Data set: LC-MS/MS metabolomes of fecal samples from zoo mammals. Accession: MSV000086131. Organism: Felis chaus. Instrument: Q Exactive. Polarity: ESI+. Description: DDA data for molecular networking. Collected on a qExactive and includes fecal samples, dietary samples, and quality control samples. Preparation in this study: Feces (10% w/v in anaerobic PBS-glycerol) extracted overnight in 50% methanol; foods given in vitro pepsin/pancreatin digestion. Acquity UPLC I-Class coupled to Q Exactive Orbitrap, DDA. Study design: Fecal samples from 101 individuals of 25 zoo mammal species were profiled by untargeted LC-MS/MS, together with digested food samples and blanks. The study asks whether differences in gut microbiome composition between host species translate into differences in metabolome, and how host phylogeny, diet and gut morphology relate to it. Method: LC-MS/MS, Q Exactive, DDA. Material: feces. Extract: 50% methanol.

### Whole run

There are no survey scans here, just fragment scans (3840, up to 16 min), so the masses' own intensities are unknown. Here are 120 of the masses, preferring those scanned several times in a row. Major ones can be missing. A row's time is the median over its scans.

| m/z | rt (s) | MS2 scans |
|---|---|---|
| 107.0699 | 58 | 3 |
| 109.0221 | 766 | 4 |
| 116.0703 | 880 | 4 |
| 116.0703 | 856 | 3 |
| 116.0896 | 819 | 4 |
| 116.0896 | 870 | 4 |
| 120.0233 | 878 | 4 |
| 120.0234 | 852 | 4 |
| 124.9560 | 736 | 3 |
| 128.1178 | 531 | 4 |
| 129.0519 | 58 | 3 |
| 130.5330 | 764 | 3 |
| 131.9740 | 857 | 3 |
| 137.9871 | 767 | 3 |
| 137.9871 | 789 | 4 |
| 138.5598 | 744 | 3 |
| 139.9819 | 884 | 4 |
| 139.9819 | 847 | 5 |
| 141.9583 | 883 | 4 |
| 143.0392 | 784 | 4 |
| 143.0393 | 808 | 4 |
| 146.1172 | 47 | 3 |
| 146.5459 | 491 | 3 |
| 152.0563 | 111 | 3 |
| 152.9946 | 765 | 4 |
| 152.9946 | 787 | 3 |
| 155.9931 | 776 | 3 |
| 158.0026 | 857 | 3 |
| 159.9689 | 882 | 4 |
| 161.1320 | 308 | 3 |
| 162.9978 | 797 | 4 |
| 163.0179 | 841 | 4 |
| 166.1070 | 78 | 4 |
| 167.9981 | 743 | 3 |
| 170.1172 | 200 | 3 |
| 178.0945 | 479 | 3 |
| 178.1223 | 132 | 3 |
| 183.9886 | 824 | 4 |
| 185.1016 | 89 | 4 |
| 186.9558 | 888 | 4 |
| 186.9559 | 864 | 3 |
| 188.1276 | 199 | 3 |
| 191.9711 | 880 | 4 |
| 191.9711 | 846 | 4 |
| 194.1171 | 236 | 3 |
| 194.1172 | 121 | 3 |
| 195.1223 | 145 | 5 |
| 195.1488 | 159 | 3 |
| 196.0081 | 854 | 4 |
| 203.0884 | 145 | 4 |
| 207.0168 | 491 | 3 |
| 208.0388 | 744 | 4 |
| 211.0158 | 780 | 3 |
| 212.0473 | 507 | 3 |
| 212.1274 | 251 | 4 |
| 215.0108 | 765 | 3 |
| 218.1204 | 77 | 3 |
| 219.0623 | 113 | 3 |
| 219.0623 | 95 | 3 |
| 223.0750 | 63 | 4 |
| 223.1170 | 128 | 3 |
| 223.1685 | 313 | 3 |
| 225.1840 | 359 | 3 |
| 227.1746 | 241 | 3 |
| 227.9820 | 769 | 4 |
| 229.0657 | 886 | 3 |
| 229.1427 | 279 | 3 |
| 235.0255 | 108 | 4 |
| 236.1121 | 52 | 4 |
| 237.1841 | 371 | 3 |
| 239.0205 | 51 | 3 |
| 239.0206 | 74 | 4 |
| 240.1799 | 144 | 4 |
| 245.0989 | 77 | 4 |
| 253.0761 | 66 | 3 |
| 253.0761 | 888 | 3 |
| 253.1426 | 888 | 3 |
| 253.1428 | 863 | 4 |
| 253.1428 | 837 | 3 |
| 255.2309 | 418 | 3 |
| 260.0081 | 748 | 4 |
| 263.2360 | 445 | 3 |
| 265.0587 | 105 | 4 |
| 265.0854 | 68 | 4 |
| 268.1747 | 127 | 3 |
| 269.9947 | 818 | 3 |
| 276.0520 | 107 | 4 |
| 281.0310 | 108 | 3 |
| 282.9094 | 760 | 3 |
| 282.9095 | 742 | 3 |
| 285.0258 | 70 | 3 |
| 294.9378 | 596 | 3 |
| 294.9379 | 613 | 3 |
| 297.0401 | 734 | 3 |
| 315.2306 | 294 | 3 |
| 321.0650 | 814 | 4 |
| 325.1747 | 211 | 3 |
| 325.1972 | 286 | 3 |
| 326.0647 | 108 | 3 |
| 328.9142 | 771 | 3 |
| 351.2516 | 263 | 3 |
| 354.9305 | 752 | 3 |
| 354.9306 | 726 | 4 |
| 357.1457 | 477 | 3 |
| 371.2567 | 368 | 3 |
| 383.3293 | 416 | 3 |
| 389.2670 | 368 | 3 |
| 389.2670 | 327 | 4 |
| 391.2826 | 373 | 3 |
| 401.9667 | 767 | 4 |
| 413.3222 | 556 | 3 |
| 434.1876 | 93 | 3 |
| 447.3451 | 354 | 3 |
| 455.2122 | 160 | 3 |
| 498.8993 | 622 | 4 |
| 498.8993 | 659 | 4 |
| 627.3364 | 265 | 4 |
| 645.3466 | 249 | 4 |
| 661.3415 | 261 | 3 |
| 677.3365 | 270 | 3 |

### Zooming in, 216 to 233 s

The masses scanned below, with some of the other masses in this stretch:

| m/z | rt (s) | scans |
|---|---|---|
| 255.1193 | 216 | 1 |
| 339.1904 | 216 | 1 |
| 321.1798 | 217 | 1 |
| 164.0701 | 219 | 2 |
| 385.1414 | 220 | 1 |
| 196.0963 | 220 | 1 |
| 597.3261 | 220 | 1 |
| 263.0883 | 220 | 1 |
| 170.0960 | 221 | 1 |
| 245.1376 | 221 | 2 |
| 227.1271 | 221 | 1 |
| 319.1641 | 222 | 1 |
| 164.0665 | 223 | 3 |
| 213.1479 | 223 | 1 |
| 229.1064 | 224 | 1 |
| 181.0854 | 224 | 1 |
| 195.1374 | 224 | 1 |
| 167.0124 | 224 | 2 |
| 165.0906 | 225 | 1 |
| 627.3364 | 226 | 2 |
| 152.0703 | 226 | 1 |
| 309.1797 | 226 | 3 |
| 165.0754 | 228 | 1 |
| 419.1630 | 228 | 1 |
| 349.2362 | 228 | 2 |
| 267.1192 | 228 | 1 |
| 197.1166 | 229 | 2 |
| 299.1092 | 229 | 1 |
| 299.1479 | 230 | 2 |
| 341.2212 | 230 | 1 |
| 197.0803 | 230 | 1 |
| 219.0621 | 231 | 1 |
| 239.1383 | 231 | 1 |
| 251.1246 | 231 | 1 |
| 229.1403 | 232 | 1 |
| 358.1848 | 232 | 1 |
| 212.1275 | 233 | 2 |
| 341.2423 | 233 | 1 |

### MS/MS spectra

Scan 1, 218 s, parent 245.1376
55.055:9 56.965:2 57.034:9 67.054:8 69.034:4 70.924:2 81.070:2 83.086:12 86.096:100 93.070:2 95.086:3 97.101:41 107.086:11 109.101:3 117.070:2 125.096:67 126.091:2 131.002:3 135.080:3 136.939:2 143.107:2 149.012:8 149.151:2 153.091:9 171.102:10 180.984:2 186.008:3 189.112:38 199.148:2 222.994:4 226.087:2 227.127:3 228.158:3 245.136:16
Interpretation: Neutral losses: C6H10O5 to 83.086. Small ions: 171.102 C9H15O3+, 153.091 C9H13O2+, 125.096 C8H13O+, 107.086 C8H11+, 97.101 C7H13+, 86.096 C5H12N+, 83.086 C6H11+, 67.054 C5H7+, 57.034 C3H5O+, 55.055 C4H7+. Often a marker: 86.096 (leucine or isoleucine immonium); isomers are possible.

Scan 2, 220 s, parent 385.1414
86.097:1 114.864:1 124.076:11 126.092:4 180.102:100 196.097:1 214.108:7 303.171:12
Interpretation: Ranked ion formulas (unconfirmed): C17H25N2O6S+, score 0.70. If right, neutral C17H24N2O6S, [M+H]+. If C17H25N2O6S+: fragment formulas: 303.171 C17H23N2O3+, 214.108 C10H16NO4+, 180.102 C10H14NO2+, 126.092 C7H12NO+, 124.076 C7H10NO+.

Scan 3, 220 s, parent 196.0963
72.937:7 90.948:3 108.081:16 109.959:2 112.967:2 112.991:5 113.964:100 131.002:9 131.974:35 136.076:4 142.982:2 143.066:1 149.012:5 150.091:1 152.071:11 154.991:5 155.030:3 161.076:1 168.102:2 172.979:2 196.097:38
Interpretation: Ion formula probably C10H14NO3+. Another ion of the same compound would help confirm this. Much of the strong signal is not assigned to this ion.

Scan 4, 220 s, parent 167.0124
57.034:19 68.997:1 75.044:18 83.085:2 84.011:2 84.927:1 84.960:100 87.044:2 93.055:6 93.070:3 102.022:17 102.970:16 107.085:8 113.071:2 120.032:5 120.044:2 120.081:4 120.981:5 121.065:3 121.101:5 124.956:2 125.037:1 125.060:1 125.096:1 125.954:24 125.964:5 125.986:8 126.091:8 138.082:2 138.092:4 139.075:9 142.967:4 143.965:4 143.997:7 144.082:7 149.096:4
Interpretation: Reads as inorganic or metal-containing ion. This scan alone may not settle the call. Estimated probability 0.78.

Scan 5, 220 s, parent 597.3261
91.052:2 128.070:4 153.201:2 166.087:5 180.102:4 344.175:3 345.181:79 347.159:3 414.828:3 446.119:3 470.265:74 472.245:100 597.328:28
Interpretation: Small ions: 166.087 C9H12NO2+. Ranked ion formulas (unconfirmed): C32H45N4O7+, score 0.18.

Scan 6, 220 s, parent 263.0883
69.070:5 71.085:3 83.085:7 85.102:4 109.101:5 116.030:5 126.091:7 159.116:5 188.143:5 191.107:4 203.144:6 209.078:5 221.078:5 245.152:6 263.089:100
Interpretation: Ion formula probably C12H16NaO5+. Another ion of the same compound would help confirm this. Estimated probability 0.72.
Peak formulas, by exact mass:
  m/z 263.089 precursor
  m/z 221.078 C10H14NaO4+ loss of C2H2O
  m/z 209.078 C9H14NaO4+ loss of C3H2O
  m/z 109.101 C8H13+ loss of C4H3NaO5
  m/z 85.102 C6H13+ loss of C6H3NaO5
  m/z 83.085 C6H11+ loss of C6H5NaO5
  m/z 71.085 C5H11+ loss of C7H5NaO5
  m/z 69.070 C5H9+ loss of C7H7NaO5

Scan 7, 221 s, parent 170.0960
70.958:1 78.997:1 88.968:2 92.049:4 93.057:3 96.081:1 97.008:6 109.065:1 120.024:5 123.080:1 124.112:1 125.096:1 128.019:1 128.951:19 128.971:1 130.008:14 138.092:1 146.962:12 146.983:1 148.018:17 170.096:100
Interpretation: Ion formula probably C12H12N+.

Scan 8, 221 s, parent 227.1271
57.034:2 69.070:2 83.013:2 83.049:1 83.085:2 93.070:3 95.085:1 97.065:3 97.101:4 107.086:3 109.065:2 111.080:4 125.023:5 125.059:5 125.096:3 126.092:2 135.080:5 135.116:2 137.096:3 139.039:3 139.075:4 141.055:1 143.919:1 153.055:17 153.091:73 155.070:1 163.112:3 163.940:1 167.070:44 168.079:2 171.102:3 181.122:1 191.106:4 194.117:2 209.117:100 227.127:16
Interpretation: Likely formula C12H18O4 ([M+H]+, ion C12H19O4+). Estimated probability 0.96.
Peak formulas, by exact mass:
  m/z 227.127 precursor
  m/z 209.117 C12H17O3+ loss of H2O
  m/z 191.106 C12H15O2+ loss of 2 H2O
  m/z 167.070 C9H11O3+ loss of C3H8O
  m/z 153.091 C9H13O2+ loss of C3H6O2
  m/z 153.055 C8H9O3+ loss of C4H10O
  m/z 139.075 C8H11O2+ loss of C4H8O2
  m/z 135.080 C9H11O+ loss of C3H8O3
  m/z 125.059 C7H9O2+ loss of C5H10O2
  m/z 125.023 C6H5O3+ loss of C6H14O
Chance of each structure for C12H18O4 [M+H]+:
  Diapopyrone, Cc1c(O)cc(CCC(C)C(C)O)oc1=O: 21%
  Sydowiones B, CCC(C)C(O)Cc1cc(O)c(C)c(=O)o1: 6%
  other: 73%

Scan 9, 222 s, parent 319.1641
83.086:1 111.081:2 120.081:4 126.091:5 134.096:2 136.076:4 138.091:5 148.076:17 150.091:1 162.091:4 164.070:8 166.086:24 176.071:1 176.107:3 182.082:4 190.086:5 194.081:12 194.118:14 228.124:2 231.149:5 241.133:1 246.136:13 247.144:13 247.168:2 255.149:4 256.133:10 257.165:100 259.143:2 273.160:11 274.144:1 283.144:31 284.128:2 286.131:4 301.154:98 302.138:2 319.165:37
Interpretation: Likely formula C17H22N2O4 ([M+H]+, ion C17H23N2O4+). Estimated probability 0.86.
Peak formulas, by exact mass:
  m/z 319.165 precursor
  m/z 301.154 C17H21N2O3+ loss of H2O
  m/z 283.144 C17H19N2O2+ loss of 2 H2O
  m/z 273.160 C16H21N2O2+ loss of CH2O2
  m/z 257.165 C16H21N2O+ loss of CH2O3
  m/z 256.133 C16H18NO2+ loss of CH5NO2
  m/z 247.144 C14H19N2O2+ loss of C3H4O2
  m/z 246.136 C14H18N2O2+•
  m/z 231.149 C14H19N2O+ loss of C3H4O3
  m/z 194.118 C11H16NO2+ loss of C6H7NO2
  m/z 194.081 C10H12NO3+ loss of C7H11NO
  m/z 190.086 C11H12NO2+ loss of C6H11NO2
  m/z 166.086 C9H12NO2+ loss of C8H11NO2
  m/z 164.070 C9H10NO2+ loss of C8H13NO2
  m/z 162.091 C10H12NO+ loss of C7H11NO3
  m/z 148.076 C9H10NO+ loss of C8H13NO3
  m/z 138.091 C8H12NO+ loss of C9H11NO3
  m/z 126.091 C7H12NO+ loss of C10H11NO3
  m/z 120.081 C8H10N+ loss of C9H13NO4

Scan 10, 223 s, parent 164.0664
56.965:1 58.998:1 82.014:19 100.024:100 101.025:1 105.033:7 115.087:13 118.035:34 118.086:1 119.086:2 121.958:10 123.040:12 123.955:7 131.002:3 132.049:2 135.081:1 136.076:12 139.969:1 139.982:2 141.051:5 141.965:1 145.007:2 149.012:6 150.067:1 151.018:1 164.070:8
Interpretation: No annotation.

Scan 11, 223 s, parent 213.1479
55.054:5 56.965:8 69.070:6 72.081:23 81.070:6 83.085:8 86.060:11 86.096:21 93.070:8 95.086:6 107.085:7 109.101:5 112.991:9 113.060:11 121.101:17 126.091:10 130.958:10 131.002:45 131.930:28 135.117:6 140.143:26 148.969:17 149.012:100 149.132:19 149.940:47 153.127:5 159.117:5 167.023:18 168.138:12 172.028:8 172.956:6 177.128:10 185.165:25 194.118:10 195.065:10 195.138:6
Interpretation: Neutral losses: CH2O2 + H2O to 149.132. Small ions: 168.138 C10H18NO+, 153.127 C10H17O+, 149.132 C11H17+, 140.143 C9H18N+, 135.117 C10H15+, 121.101 C9H13+, 113.060 C6H9O2+, 109.101 C8H13+, 107.085 C8H11+, 95.086 C7H11+, 93.070 C7H9+, 83.085 C6H11+, 81.070 C6H9+, 69.070 C5H9+, 55.054 C4H7+.

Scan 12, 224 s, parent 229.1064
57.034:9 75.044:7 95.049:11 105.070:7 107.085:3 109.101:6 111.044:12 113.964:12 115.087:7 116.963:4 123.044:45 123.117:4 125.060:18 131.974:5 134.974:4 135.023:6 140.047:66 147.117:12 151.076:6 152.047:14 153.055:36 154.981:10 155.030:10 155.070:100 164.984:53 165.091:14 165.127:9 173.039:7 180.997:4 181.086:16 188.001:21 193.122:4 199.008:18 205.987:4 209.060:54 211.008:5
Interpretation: Likely formula C11H16O5 ([M+H]+, ion C11H17O5+). Estimated probability 0.99.
Peak formulas, by exact mass:
  m/z 181.086 C10H13O3+ loss of CH4O2
  m/z 165.091 C10H13O2+ loss of CH2O2 + H2O
  m/z 155.070 C8H11O3+ loss of C3H6O2
  m/z 153.055 C8H9O3+ loss of C3H8O2
  m/z 152.047 C8H8O3+•
  m/z 151.076 C9H11O2+ loss of C2H6O3
  m/z 140.047 C7H8O3+•
  m/z 125.060 C7H9O2+ loss of C4H8O3
  m/z 123.044 C7H7O2+ loss of C4H10O3
  m/z 111.044 C6H7O2+ loss of C5H10O3
  m/z 109.101 C8H13+ loss of C3H4O5
  m/z 105.070 C8H9+ loss of C3H8O5
  m/z 95.049 C6H7O+ loss of C5H10O4
  m/z 75.044 C3H7O2+ loss of C8H10O3
  m/z 57.034 C3H5O+ loss of C8H12O4
Chance of each structure for C11H16O5 [M+H]+:
  3-(2,6-dimethoxyphenoxy)propane-1,2-diol, COc1cccc(OC)c1OCC(O)CO: 48%
  3-(2,3-dimethoxyphenoxy)propane-1,2-diol, COc1cccc(OCC(O)CO)c1OC: 5%
  other: 47%

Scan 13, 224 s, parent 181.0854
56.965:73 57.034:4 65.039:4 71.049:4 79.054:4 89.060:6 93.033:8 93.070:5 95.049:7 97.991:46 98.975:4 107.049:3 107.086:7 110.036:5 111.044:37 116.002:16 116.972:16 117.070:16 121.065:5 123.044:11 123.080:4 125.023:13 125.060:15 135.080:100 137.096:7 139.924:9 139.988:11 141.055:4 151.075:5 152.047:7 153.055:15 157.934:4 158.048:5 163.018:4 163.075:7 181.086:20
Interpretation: Likely formula C10H12O3 ([M+H]+, ion C10H13O3+). Estimated probability 0.84.
Peak formulas, by exact mass:
  m/z 181.086 precursor
  m/z 163.075 C10H11O2+ loss of H2O
  m/z 153.055 C8H9O3+ loss of C2H4
  m/z 151.075 C9H11O2+ loss of CH2O
  m/z 137.096 C9H13O+ loss of CO2
  m/z 135.080 C9H11O+ loss of CH2O2
  m/z 125.060 C7H9O2+ loss of C3H4O
  m/z 125.023 C6H5O3+ loss of C4H8
  m/z 123.080 C8H11O+ loss of C2H2O2
  m/z 123.044 C7H7O2+ loss of C3H6O
  m/z 121.065 C8H9O+ loss of C2H4O2
  m/z 117.070 C9H9+ loss of CH2O2 + H2O
  m/z 111.044 C6H7O2+ loss of C4H6O
  m/z 107.086 C8H11+ loss of C2H2O3
  m/z 95.049 C6H7O+ loss of C4H6O2
  m/z 93.070 C7H9+ loss of C3H4O3
  m/z 93.033 C6H5O+ loss of C4H8O2
  m/z 89.060 C4H9O2+ loss of C6H4O
  m/z 79.054 C6H7+ loss of C4H6O3
  m/z 71.049 C4H7O+ loss of C6H6O2

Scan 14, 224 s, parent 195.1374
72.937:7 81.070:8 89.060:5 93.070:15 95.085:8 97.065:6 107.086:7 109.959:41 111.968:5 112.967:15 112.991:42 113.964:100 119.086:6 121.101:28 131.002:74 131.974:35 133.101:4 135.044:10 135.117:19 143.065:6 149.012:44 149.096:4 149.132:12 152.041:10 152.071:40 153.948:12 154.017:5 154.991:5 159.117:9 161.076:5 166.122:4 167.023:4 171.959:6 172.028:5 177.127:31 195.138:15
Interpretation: Likely formula C12H18O2 ([M+H]+, ion C12H19O2+). Much of the strong signal is not assigned to this ion.

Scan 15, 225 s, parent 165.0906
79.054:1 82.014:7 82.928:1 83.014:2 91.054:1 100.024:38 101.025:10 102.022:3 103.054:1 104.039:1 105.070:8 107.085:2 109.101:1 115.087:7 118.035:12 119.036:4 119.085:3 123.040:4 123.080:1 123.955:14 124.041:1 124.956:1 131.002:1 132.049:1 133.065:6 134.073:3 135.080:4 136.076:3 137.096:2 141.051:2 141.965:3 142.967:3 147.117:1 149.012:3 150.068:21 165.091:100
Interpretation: Ion formula C10H13O2+; adduct and structure open. This scan alone may not settle the call.

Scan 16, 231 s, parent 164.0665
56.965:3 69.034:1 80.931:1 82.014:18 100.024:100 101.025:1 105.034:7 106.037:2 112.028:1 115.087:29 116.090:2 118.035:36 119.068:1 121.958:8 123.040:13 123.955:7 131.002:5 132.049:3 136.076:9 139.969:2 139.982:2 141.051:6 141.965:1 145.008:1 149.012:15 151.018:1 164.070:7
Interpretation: No confident match or formula.

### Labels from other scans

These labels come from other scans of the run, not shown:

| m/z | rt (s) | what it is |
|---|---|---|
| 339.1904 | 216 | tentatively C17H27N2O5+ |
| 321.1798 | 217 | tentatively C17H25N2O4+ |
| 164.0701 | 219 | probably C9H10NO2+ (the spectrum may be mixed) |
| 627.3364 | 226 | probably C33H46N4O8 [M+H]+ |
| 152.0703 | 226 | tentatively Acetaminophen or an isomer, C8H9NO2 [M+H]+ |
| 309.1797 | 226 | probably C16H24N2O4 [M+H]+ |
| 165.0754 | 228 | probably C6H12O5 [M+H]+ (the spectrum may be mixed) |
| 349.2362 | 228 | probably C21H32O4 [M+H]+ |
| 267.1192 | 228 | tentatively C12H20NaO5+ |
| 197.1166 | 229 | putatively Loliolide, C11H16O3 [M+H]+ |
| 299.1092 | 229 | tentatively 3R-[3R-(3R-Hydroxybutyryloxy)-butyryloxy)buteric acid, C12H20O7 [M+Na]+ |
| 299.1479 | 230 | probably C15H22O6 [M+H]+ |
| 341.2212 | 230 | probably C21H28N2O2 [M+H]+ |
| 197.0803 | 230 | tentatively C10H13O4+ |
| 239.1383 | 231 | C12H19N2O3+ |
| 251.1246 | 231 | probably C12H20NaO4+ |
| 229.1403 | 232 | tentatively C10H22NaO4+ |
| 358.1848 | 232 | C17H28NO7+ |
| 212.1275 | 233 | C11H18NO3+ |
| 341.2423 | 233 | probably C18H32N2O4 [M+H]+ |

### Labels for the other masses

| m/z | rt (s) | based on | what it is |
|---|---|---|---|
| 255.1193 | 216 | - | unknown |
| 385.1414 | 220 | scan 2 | unknown |
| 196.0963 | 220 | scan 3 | tentatively C10H14NO3+ (the spectrum may be mixed) |
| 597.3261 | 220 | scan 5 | unknown |
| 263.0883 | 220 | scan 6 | tentatively C12H16NaO5+ |
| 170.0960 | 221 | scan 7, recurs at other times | tentatively C12H12N+ (perhaps background, or a peak's tail) |
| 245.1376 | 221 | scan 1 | unknown |
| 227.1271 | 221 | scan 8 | probably C12H18O4 [M+H]+ |
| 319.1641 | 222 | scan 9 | probably C17H22N2O4 [M+H]+ |
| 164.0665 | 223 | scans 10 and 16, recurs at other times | unknown (perhaps background, or a peak's tail) |
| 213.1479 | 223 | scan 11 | unknown |
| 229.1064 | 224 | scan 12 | probably C11H16O5 [M+H]+ |
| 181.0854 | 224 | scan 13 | probably C10H12O3 [M+H]+ |
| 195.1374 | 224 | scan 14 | probably C12H18O2 [M+H]+ (the spectrum may be mixed) |
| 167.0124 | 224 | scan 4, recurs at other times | probably an inorganic or metal-containing ion (perhaps background, or a peak's tail) |
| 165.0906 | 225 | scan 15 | probably C10H13O2+ |
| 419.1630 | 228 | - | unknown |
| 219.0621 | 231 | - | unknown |